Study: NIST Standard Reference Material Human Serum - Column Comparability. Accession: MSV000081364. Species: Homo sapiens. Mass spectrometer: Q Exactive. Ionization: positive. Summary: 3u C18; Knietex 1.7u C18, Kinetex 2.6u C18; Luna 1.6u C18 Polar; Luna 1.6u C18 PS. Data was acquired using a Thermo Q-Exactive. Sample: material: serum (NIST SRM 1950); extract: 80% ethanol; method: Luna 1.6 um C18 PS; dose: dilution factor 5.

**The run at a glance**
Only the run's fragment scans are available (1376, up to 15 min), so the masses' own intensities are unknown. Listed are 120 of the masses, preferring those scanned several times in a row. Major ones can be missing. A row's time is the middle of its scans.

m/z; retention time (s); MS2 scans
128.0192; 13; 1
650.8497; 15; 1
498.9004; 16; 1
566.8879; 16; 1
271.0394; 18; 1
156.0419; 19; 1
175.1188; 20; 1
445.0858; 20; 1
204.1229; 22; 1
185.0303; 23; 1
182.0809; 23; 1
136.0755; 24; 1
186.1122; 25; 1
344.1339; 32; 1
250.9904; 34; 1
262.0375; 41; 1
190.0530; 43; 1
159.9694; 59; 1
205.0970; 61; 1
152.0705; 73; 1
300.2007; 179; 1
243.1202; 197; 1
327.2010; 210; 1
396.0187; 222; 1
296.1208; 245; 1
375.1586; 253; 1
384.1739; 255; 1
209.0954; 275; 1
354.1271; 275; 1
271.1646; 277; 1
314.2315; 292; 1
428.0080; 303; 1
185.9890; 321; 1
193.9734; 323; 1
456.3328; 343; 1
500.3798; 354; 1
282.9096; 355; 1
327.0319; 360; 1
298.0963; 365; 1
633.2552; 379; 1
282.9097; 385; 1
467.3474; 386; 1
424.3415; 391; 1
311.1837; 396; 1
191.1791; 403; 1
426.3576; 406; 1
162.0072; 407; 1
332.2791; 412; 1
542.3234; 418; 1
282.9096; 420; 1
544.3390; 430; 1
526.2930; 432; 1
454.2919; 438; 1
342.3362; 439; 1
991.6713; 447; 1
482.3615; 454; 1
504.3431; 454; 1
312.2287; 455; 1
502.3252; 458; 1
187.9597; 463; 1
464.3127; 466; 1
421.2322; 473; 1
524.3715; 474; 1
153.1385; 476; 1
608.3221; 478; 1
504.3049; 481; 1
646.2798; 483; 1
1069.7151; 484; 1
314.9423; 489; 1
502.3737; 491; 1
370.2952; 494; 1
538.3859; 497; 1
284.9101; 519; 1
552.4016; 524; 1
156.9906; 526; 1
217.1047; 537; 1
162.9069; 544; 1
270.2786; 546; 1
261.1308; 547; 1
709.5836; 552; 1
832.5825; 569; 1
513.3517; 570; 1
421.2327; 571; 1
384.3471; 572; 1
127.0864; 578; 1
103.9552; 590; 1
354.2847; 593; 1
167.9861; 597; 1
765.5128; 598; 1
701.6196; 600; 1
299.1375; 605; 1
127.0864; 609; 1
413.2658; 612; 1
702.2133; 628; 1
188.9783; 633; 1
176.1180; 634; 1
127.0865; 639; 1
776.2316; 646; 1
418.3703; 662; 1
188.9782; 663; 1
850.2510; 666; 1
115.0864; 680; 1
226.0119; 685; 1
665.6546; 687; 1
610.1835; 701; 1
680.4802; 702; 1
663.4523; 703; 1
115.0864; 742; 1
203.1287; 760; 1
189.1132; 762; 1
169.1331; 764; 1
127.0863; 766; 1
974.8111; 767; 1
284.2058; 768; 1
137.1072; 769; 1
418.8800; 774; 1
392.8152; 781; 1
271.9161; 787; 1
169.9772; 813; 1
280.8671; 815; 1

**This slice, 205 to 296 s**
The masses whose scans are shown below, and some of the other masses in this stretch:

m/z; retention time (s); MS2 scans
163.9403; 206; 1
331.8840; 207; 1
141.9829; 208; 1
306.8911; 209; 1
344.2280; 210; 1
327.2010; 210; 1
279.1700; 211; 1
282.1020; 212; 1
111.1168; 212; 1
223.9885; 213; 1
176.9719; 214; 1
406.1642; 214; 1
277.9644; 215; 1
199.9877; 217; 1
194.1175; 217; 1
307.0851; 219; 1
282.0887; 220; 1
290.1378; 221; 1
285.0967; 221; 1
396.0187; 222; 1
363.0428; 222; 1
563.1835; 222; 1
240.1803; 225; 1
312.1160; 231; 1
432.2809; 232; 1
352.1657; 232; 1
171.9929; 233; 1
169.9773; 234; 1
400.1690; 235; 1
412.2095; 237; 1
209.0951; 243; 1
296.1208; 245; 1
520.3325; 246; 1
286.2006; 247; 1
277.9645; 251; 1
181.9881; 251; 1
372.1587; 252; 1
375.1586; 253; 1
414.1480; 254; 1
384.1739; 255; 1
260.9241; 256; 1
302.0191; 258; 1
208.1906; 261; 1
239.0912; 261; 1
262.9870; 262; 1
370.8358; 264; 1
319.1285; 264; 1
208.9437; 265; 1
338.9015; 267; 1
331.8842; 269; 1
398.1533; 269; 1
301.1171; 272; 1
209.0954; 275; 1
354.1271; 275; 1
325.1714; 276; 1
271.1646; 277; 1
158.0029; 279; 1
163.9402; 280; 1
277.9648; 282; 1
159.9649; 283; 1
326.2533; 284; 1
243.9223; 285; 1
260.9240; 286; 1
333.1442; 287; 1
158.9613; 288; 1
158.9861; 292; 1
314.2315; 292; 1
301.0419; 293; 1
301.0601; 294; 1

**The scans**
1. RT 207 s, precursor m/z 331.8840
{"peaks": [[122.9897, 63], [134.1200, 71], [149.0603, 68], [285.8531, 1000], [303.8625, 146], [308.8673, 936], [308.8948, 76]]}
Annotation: Likely inorganic or metal-containing ion. (p = 0.80)

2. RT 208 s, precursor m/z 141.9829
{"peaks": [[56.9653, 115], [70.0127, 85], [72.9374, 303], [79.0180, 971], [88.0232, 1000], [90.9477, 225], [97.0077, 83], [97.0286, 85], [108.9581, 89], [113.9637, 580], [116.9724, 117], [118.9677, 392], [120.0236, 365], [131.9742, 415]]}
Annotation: Unassigned.

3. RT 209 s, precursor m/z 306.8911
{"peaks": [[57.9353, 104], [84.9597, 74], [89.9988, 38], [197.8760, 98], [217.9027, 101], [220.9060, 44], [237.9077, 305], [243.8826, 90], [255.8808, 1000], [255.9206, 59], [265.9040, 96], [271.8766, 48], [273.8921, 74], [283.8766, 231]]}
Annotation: Likely inorganic or metal-containing ion. (p = 0.80)

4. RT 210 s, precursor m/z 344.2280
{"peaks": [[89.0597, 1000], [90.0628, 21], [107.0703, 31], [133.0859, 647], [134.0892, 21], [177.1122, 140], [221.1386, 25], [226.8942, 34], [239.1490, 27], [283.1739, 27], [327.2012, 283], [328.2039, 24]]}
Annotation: Tentatively heptaethylene glycol, OCCOCCOCCOCCOCCOCCOCCO (C14H30O8, [M+NH4]+). (p = 0.68). Class: Organooxygen compounds.
Chance of each structure for C14H30O8 [M+NH4]+:
  heptaethylene glycol, OCCOCCOCCOCCOCCOCCOCCO: 68%
  other: 32%
Fragment ions:
  m/z 327.2012 C14H31O8+ loss of NH3
  m/z 177.1122 C8H17O4+
  m/z 133.0859 C6H13O3+
  m/z 89.0597 C4H9O2+

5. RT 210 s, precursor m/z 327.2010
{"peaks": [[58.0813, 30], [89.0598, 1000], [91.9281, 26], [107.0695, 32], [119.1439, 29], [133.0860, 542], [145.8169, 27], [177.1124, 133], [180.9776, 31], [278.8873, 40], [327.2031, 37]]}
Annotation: Comes out with scan 4, and the two masses fit one molecule, C14H30O8, as [M+NH4]+ there and [M+H]+ here. C14H30O8, seen as [M+H]+; assigned to heptaethylene glycol, OCCOCCOCCOCCOCCOCCOCCO. (p = 0.96).
Chance of each structure for C14H30O8 [M+H]+:
  heptaethylene glycol, OCCOCCOCCOCCOCCOCCOCCO: 96%
  other: 4%
Fragment ions:
  m/z 327.2031 precursor
  m/z 177.1124 C8H17O4+ from *CCOCCOCCOCCO
  m/z 133.0860 C6H13O3+ from *CCOCCOCCO
  m/z 89.0598 C4H9O2+ from *CCOCCO

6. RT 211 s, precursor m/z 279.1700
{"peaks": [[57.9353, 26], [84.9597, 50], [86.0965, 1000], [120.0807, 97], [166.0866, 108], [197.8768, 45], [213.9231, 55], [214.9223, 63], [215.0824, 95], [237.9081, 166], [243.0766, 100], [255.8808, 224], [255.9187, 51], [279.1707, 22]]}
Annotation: C15H23N2O3+; most likely C15H22N2O3 as [M+H]+. No structure assigned. (p = 0.89). Class: Carboxylic acids and derivatives.
Chance of each structure for C15H22N2O3 [M+H]+:
  H-Leu-Phe-OH, CC(C)CC(N)C(=O)NC(Cc1ccccc1)C(=O)O: 15%
  tolycaine, CCN(CC)CC(=O)Nc1c(C)cccc1C(=O)OC: 5%
  H-Ile-Phe, CCC(C)C(N)C(=O)NC(Cc1ccccc1)C(=O)O: 4%
  other: 76%
Fragment ions:
  m/z 279.1707 precursor
  m/z 166.0866 C9H12NO2+
  m/z 120.0807 C8H10N+
  m/z 86.0965 C5H12N+

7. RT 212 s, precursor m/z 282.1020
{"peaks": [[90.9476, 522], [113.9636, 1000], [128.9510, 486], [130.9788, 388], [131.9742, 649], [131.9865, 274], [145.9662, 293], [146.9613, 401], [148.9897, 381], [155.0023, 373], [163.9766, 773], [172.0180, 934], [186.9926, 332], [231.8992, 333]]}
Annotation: Reads as iron adduct ion (FeC12H22N2O2+). (p = 0.90)

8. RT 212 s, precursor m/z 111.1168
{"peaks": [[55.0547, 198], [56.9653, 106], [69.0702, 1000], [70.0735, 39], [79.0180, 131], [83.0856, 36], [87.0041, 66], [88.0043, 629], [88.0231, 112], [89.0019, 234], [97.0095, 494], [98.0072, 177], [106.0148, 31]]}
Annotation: Composition C8H15+; not identified further. This scan alone may not settle the call. Much of the strong signal is not assigned to this ion.

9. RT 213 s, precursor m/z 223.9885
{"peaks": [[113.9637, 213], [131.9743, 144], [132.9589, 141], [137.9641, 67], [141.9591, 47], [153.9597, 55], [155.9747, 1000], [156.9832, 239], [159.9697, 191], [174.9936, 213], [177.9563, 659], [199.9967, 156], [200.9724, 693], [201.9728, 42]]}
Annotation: Likely inorganic or metal-containing ion. (p = 0.80)

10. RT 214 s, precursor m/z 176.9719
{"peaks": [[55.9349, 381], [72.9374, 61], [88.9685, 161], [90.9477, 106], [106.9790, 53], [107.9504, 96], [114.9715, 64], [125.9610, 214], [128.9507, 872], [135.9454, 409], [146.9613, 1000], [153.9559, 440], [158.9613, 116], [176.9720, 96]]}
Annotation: Likely inorganic or metal-containing ion. (p = 0.80)

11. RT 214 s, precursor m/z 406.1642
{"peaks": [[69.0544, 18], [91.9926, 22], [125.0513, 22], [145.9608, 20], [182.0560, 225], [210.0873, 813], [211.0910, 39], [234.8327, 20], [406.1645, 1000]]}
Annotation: Ion formula probably C19H25ClN5O3+. (p = 0.57).
Fragment ions:
  m/z 406.1645 precursor
  m/z 210.0873 C9H12N3O3+
  m/z 182.0560 C7H8N3O3+

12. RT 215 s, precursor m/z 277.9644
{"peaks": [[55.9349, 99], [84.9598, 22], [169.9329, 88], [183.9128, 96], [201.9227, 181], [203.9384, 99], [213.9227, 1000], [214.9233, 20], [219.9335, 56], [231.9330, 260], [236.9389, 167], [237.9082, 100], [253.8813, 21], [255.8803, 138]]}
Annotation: Likely inorganic or metal-containing ion. (p = 0.80)

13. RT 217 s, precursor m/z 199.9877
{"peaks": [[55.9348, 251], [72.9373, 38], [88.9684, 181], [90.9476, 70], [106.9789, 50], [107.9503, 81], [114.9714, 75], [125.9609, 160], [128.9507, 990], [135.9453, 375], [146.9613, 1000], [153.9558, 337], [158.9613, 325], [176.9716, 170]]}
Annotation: Likely inorganic or metal-containing ion. (p = 0.80)

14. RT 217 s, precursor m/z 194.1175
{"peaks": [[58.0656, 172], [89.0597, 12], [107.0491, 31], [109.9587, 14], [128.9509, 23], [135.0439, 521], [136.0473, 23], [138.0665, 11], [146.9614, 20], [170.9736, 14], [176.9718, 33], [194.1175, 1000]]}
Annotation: C11H16NO2+; most likely C11H16NO2 as [M]+. No structure assigned. (p = 0.87).
Chance of each structure for C11H16NO2 [M]+:
  (4-carboxyphenyl)methyl-trimethylazanium, C[N+](C)(C)Cc1ccc(C(=O)O)cc1: 55%
  (3-carboxyphenyl)methyl-trimethylazanium, C[N+](C)(C)Cc1cccc(C(=O)O)c1: 6%
  other: 39%
Fragment ions:
  m/z 194.1175 precursor
  m/z 135.0439 C8H7O2+ loss of C3H9N
  m/z 107.0491 C7H7O+ loss of C4H9NO
  m/z 58.0656 C3H8N+

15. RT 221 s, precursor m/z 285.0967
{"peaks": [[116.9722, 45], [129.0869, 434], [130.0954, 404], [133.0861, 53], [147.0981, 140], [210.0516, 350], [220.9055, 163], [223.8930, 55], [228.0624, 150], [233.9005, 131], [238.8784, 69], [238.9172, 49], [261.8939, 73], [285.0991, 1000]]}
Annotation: Unassigned.

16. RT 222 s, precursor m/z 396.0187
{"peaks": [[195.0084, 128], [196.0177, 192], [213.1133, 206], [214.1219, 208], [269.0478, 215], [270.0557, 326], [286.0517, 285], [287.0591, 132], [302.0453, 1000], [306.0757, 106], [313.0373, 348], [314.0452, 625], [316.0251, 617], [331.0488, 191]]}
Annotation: No confident match or formula.

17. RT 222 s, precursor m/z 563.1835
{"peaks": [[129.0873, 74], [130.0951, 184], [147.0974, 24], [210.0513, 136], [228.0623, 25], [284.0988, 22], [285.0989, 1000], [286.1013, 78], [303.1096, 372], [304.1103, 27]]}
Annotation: Candidate ion formulas, none certain: C21H31N4O14+, score 0.09.

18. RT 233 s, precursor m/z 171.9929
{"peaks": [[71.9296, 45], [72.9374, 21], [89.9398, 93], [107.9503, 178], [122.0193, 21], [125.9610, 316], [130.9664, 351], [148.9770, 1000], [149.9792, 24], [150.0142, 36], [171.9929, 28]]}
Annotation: Likely inorganic or metal-containing ion. (p = 0.80)

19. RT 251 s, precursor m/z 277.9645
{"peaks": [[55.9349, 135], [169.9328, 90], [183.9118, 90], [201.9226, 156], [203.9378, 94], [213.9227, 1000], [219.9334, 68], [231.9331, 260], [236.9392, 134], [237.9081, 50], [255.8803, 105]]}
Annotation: Likely inorganic or metal-containing ion. (p = 0.80)

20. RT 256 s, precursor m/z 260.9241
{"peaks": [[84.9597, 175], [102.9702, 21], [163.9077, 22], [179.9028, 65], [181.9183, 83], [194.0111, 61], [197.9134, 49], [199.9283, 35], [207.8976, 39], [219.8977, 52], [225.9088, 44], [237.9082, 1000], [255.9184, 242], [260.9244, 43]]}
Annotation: Likely inorganic or metal-containing ion. (p = 0.80)

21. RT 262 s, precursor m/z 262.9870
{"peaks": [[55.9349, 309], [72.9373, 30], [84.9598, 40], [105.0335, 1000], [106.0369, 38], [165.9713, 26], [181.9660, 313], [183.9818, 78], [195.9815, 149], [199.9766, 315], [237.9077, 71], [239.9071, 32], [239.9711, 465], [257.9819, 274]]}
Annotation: Likely inorganic or metal-containing ion. (p = 0.80)

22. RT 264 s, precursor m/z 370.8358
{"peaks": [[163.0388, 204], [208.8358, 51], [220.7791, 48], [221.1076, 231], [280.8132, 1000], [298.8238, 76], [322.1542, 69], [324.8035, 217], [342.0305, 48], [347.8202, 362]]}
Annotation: Likely inorganic or metal-containing ion. (p = 0.80)

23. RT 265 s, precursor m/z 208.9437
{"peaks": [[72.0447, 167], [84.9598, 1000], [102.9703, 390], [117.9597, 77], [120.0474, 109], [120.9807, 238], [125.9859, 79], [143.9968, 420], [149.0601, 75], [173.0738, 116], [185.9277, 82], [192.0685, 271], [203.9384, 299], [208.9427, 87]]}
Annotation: Likely inorganic or metal-containing ion. This scan alone may not settle the call. (p = 0.78)

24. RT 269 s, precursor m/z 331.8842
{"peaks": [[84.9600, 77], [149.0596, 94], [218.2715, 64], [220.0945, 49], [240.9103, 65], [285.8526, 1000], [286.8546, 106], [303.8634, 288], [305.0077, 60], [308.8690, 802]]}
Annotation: Likely inorganic or metal-containing ion. (p = 0.80)

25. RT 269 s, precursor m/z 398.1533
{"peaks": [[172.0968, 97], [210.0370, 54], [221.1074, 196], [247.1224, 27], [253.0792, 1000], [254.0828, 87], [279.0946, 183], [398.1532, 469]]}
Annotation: [M+H]+ of C21H23N3O3S, probably O=C(O)COCCN1CCN(C2=Nc3ccccc3Sc3ccccc32)CC1. (p = 0.75).
Chance of each structure for C21H23N3O3S [M+H]+:
  O=C(O)COCCN1CCN(C2=Nc3ccccc3Sc3ccccc32)CC1: 75%
  other: 25%
Fragment ions:
  m/z 398.1532 precursor
  m/z 279.0946 C17H15N2S+
  m/z 253.0792 C15H13N2S+
  m/z 221.1074 C15H13N2+
  m/z 210.0370 C13H8NS+ from *C1=Nc2ccccc2Sc2ccccc21
  m/z 172.0968 C8H14NO3+

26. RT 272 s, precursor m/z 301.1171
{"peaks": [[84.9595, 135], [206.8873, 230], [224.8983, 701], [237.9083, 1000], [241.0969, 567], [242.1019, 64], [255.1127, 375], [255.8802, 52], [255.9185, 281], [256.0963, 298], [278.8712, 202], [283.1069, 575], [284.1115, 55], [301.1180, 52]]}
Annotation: Ion formula probably C16H17N2O4+. Another ion of the same compound would help confirm this. Much of the strong signal is not assigned to this ion.

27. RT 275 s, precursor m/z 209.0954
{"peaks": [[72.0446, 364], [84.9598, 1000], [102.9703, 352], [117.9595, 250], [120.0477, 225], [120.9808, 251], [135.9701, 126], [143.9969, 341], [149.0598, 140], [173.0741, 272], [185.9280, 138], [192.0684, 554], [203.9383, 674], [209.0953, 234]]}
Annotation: Mass differences fit NH3 to 192.0684, 2 H2O to 173.0741.

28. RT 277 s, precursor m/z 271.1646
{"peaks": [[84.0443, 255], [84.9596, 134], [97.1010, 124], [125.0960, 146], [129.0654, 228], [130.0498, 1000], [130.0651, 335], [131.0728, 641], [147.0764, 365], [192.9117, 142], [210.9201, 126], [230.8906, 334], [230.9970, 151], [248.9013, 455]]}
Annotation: C13H23N2O4+; most likely C13H22N2O4 as [M+H]+. No structure assigned. (p = 0.88). Class: Carboxylic acids and derivatives.
Fragment ions:
  m/z 147.0764 C5H11N2O3+
  m/z 131.0728 C9H9N+•
  m/z 130.0651 C9H8N+
  m/z 130.0498 C5H8NO3+
  m/z 129.0654 C5H9N2O2+
  m/z 125.0960 C8H13O+
  m/z 97.1010 C7H13+
  m/z 84.0443 C4H6NO+

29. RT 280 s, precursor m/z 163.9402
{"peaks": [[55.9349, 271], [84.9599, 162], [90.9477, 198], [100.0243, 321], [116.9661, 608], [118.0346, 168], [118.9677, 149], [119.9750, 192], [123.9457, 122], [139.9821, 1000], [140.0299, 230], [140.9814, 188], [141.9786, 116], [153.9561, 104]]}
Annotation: Likely inorganic or metal-containing ion. (p = 0.80)

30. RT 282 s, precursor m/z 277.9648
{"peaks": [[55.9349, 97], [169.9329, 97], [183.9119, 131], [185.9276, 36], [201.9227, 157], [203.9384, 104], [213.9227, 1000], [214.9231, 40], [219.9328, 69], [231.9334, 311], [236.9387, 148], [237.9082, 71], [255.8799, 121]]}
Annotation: Likely inorganic or metal-containing ion. (p = 0.80)

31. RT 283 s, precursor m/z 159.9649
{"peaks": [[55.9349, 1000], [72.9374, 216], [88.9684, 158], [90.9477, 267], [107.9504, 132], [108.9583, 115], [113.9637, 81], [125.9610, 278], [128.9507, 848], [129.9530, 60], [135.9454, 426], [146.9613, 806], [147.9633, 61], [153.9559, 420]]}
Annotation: Likely inorganic or metal-containing ion. (p = 0.80)

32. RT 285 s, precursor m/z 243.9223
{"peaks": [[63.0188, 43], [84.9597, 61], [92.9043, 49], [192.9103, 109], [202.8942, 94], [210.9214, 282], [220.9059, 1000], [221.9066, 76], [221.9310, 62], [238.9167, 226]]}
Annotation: Likely inorganic or metal-containing ion. (p = 0.80)

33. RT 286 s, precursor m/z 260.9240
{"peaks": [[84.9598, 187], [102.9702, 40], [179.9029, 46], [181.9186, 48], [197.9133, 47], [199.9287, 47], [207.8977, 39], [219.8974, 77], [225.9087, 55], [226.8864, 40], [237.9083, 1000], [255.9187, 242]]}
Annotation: Likely inorganic or metal-containing ion. (p = 0.80)

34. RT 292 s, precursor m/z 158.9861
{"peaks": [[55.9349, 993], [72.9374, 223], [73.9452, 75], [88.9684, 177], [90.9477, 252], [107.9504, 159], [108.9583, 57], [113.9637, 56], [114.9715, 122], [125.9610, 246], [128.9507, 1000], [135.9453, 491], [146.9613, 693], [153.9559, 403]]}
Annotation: Likely inorganic or metal-containing ion. (p = 0.80)

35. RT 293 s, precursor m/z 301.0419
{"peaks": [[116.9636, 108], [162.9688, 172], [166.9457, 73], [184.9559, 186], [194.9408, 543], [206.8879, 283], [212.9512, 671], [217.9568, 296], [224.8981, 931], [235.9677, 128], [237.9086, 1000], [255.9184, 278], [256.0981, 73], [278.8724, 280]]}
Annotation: Likely inorganic or metal-containing ion. (p = 0.80)

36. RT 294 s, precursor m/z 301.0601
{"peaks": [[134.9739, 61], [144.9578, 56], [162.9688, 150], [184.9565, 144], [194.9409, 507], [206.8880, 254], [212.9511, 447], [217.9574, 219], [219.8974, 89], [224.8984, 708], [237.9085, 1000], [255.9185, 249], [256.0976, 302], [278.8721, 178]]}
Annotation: Likely inorganic or metal-containing ion. (p = 0.80)

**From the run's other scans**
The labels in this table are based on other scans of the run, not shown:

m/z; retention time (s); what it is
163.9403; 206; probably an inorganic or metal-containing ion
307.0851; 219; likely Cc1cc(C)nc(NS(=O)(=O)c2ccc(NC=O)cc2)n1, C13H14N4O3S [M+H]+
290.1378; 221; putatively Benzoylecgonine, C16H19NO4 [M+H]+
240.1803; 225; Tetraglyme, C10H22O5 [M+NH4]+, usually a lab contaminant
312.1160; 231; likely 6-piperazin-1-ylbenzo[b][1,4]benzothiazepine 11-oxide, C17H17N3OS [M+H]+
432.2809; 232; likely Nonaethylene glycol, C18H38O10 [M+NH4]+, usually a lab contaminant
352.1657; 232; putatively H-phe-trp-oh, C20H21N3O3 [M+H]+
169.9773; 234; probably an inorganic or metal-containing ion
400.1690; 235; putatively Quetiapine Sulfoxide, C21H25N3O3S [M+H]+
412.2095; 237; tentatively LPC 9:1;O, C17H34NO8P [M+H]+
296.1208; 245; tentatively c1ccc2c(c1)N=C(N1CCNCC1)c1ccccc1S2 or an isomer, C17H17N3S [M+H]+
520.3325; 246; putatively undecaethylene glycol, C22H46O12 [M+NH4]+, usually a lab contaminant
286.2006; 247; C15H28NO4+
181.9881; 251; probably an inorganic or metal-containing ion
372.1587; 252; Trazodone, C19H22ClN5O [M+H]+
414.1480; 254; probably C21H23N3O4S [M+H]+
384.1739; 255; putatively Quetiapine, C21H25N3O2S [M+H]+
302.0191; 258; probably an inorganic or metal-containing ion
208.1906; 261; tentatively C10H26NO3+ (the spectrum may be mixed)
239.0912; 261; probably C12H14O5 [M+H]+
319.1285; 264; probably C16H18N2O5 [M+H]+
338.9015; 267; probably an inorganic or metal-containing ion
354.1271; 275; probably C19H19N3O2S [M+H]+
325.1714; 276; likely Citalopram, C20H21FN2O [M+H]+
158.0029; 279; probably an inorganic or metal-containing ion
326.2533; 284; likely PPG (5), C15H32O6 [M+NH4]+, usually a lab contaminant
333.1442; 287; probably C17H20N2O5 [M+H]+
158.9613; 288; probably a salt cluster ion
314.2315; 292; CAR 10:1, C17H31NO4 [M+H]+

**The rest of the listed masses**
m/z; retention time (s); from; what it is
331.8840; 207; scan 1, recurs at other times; probably an inorganic or metal-containing ion (perhaps background, or a peak's tail)
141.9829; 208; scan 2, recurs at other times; unassigned (perhaps background, or a peak's tail)
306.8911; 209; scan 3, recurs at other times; probably an inorganic or metal-containing ion (perhaps background, or a peak's tail)
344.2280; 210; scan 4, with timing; probably [M+NH4]+ of the molecule that gives 327.2010 (heptaethylene glycol), usually a lab contaminant
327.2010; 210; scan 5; heptaethylene glycol, C14H30O8 [M+H]+, usually a lab contaminant
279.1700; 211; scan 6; probably C15H22N2O3 [M+H]+
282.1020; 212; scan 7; probably an iron adduct ion
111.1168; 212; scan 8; probably C8H15+ (the spectrum may be mixed)
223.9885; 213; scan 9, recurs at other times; probably an inorganic or metal-containing ion (perhaps background, or a peak's tail)
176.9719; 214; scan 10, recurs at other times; probably an inorganic or metal-containing ion (perhaps background, or a peak's tail)
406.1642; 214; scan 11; tentatively C19H25ClN5O3+
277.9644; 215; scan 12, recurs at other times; probably an inorganic or metal-containing ion (perhaps background, or a peak's tail)
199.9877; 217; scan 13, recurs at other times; probably an inorganic or metal-containing ion (perhaps background, or a peak's tail)
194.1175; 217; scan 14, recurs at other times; probably C11H16NO2 [M]+ (perhaps background, or a peak's tail)
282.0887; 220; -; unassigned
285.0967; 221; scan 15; unassigned
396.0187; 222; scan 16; unassigned
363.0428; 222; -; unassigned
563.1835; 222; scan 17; unassigned
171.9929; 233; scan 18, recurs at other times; probably an inorganic or metal-containing ion (perhaps background, or a peak's tail)
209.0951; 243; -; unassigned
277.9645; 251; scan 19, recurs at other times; probably an inorganic or metal-containing ion (perhaps background, or a peak's tail)
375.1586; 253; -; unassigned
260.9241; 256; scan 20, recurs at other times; probably an inorganic or metal-containing ion (perhaps background, or a peak's tail)
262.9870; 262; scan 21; probably an inorganic or metal-containing ion
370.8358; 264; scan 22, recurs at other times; probably an inorganic or metal-containing ion (perhaps background, or a peak's tail)
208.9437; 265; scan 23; probably an inorganic or metal-containing ion
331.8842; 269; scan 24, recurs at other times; probably an inorganic or metal-containing ion (perhaps background, or a peak's tail)
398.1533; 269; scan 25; likely O=C(O)COCCN1CCN(C2=Nc3ccccc3Sc3ccccc32)CC1, C21H23N3O3S [M+H]+
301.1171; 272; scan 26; tentatively C16H17N2O4+ (the spectrum may be mixed)
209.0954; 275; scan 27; unassigned
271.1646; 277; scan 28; probably C13H22N2O4 [M+H]+
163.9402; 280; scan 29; probably an inorganic or metal-containing ion
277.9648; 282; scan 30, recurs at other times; probably an inorganic or metal-containing ion (perhaps background, or a peak's tail)
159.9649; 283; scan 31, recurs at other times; probably an inorganic or metal-containing ion (perhaps background, or a peak's tail)
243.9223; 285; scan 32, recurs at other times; probably an inorganic or metal-containing ion (perhaps background, or a peak's tail)
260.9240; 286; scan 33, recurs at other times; probably an inorganic or metal-containing ion (perhaps background, or a peak's tail)
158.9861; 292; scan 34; probably an inorganic or metal-containing ion
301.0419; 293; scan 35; probably an inorganic or metal-containing ion
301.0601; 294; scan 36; probably an inorganic or metal-containing ion

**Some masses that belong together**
- At 210 s, 2 masses probably come from one molecule, heptaethylene glycol (C14H30O8), usually a lab contaminant: 327.2010 [M+H]+ and 344.2280 [M+NH4]+.